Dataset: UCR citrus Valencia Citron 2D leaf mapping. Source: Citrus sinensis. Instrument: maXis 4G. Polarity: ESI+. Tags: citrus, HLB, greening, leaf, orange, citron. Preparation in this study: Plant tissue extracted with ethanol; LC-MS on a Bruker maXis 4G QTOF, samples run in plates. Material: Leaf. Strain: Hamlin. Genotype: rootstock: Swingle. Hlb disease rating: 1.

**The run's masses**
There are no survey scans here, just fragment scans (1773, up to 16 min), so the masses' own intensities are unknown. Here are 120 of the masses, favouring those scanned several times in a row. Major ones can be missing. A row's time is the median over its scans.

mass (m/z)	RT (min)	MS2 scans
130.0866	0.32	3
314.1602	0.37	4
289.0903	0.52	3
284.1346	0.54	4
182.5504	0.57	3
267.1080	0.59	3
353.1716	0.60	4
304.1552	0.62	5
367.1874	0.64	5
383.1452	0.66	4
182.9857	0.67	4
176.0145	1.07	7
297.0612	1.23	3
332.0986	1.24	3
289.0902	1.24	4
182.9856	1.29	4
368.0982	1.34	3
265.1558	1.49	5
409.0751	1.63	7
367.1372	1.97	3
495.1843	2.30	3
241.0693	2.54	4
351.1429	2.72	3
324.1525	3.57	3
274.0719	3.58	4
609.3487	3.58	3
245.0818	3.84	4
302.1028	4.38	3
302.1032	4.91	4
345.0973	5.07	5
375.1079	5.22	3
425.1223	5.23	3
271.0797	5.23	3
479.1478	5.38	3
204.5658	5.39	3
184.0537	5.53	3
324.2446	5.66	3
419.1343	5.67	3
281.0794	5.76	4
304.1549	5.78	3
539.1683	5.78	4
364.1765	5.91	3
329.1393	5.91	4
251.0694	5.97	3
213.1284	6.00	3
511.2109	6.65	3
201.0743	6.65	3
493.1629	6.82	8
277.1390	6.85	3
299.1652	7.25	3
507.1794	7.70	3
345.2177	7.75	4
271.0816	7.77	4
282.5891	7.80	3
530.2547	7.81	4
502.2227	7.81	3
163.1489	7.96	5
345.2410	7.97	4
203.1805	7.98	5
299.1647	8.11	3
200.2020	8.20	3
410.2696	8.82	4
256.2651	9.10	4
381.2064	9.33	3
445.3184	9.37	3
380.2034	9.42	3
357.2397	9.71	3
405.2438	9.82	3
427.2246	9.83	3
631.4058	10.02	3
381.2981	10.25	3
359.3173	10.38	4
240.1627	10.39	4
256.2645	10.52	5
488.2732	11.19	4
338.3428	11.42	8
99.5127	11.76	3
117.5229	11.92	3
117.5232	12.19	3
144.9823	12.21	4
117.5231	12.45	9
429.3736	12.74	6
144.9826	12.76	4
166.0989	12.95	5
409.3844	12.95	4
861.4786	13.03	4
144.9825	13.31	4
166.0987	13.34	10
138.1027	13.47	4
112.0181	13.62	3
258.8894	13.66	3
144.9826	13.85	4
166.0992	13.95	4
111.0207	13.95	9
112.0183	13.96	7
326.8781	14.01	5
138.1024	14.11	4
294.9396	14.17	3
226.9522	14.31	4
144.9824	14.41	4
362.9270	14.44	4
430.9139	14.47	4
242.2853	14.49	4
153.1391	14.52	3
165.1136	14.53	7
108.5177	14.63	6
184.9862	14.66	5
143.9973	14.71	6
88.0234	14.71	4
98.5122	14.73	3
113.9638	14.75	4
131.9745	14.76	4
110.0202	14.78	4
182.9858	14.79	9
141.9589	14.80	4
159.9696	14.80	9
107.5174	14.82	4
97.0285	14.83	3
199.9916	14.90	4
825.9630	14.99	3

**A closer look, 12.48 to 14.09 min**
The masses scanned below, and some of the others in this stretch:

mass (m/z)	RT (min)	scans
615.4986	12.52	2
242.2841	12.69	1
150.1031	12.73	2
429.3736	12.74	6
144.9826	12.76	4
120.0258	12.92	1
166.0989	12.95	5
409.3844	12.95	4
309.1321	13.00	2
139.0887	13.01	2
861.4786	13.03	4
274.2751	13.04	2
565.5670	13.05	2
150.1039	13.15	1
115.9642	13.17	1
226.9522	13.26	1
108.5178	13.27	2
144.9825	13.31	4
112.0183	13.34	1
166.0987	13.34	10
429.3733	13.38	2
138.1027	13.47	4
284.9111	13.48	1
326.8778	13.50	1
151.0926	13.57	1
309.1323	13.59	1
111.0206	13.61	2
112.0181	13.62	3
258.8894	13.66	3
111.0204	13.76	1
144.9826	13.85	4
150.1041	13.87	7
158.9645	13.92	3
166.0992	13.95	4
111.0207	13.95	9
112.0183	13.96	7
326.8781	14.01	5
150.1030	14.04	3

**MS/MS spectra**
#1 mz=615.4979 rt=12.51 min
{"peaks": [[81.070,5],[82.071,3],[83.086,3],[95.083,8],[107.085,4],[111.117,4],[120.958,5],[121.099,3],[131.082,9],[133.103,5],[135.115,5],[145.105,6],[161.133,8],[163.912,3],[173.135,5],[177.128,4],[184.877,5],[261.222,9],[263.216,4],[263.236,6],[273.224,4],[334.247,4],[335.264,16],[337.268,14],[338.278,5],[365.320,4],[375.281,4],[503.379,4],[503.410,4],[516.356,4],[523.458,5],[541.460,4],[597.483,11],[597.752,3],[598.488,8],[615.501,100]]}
The ion is C39H67O5+.

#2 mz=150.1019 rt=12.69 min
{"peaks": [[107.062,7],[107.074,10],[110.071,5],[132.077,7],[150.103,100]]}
C8H12N3+; most likely C8H11N3 as [M+H]+. No structure assigned. (p = 0.89).
Possible structures for C8H11N3 [M+H]+ (probability): 40% 4-methyl-N-(methyldiazenyl)aniline, CN=NNc1ccc(C)cc1 | 4% 2,3,4,5-tetrahydro-1H-pyrido[3,4-b][1,4]diazepine, c1cc2c(cn1)NCCCN2 | 56% none of these

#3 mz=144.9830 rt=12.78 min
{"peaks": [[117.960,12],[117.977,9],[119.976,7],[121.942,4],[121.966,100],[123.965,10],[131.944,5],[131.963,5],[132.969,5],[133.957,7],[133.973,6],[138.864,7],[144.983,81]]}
Reads as inorganic or metal-containing ion. (p = 0.80)

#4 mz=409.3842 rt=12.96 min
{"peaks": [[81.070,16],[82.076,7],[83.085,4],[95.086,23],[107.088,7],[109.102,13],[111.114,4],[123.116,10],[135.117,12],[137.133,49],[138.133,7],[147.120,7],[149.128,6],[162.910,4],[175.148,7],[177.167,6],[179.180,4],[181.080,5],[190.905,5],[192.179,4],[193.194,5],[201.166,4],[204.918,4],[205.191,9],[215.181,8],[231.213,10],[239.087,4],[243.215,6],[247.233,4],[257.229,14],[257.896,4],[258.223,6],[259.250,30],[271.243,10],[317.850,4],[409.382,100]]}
Best ion formula, uncertain: C30H49+. (p = 0.82)

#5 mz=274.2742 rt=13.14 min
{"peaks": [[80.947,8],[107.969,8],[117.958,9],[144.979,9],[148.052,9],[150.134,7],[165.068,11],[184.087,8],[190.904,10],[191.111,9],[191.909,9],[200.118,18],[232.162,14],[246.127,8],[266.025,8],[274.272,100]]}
Best ion formula, uncertain: C16H36NO2+. A better scan would help confirm this.

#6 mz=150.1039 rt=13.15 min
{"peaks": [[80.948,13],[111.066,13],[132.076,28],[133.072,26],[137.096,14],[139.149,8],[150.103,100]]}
Best ion formula, uncertain: C8H12N3+. A better scan would help confirm this.

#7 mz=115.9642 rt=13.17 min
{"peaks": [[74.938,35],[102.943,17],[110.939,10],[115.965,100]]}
Reads as inorganic or metal-containing ion. A better scan would help confirm this. (p = 0.78)

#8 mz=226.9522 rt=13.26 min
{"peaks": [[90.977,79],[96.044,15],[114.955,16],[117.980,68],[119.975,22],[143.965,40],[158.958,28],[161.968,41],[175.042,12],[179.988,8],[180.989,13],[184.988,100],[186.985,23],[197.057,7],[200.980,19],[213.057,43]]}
Reads as salt cluster ion. A better scan would help confirm this. (p = 0.78)

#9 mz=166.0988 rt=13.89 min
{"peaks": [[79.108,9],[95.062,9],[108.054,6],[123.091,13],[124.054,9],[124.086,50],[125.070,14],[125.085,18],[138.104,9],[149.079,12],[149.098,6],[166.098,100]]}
Mass differences fit CO to 138.104. Best ion formula, uncertain: C8H12N3O+. A better scan would help confirm this. (p = 0.51)

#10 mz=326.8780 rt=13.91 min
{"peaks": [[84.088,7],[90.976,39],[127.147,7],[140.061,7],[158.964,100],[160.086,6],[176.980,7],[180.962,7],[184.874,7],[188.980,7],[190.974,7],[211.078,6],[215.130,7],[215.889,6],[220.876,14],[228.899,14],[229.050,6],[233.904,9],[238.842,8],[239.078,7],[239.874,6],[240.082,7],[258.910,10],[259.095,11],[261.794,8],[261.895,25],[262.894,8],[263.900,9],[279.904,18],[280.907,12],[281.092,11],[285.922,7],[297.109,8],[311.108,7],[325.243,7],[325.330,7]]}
Reads as inorganic or metal-containing ion. A better scan would help confirm this. (p = 0.78)

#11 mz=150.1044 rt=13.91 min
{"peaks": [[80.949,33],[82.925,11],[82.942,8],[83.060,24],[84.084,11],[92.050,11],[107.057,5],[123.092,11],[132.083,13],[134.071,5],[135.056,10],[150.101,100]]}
Small ions: 123.092 C7H11N2+, 92.050 C6H6N+. No confident formula. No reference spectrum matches.

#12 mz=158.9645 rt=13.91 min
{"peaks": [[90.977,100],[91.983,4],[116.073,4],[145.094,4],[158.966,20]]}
Reads as salt cluster ion. A better scan would help confirm this. (p = 0.95)

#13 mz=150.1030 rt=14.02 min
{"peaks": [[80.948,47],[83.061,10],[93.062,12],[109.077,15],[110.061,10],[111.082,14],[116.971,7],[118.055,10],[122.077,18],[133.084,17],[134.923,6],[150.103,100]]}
Best ion formula, uncertain: C8H12N3+. A better scan would help confirm this.

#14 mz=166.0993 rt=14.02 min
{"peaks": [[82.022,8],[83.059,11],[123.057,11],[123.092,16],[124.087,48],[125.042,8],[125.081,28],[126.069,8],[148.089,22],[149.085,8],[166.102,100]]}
Mass differences fit H2O to 148.089, HNCO to 123.092. Small ions: 123.092 C7H11N2+. No confident formula. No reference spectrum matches.

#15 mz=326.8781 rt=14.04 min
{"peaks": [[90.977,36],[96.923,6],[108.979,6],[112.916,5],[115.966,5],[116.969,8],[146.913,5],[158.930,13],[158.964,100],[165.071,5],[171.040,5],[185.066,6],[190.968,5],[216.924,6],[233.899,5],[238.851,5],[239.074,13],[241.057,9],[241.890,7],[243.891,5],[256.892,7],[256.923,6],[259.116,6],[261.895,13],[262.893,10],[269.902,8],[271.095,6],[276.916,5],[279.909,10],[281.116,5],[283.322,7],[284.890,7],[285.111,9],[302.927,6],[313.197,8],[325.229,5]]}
Reads as salt cluster ion (C2H4O4Cl2F3Na3K+). A better scan would help confirm this. (p = 0.95)

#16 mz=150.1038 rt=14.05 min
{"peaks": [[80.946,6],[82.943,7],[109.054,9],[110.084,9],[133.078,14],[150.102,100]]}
Mass differences fit NH3 to 133.078. Best ion formula, uncertain: C8H12N3+. A better scan would help confirm this.

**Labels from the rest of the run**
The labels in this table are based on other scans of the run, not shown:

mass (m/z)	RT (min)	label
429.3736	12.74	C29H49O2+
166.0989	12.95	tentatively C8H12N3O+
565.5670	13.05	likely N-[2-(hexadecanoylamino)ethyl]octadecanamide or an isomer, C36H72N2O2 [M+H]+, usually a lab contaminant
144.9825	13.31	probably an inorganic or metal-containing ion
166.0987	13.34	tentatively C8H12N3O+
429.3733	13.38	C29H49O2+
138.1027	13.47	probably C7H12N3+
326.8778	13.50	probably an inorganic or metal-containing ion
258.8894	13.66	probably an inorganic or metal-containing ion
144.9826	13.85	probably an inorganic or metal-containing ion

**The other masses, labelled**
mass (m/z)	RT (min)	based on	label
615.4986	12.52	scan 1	probably C39H67O5+
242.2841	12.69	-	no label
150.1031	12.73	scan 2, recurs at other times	probably C8H11N3 [M+H]+ (perhaps background, or a peak's tail)
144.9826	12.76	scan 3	probably an inorganic or metal-containing ion
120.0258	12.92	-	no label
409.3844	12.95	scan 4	tentatively C30H49+
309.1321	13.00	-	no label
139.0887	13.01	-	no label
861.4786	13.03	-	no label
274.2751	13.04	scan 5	tentatively C16H36NO2+
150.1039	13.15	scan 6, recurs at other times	tentatively C8H12N3+ (perhaps background, or a peak's tail)
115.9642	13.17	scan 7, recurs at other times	probably an inorganic or metal-containing ion (perhaps background, or a peak's tail)
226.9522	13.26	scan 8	probably a salt cluster ion
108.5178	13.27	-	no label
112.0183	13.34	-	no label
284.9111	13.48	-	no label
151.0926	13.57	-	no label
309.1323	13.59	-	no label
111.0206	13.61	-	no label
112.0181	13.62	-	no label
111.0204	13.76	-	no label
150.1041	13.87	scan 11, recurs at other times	no label (perhaps background, or a peak's tail)
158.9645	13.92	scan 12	probably a salt cluster ion
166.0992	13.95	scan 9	tentatively C8H12N3O+
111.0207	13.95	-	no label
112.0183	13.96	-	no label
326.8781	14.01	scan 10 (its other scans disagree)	probably an inorganic or metal-containing ion
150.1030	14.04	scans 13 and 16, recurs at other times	tentatively C8H12N3+ (perhaps background, or a peak's tail)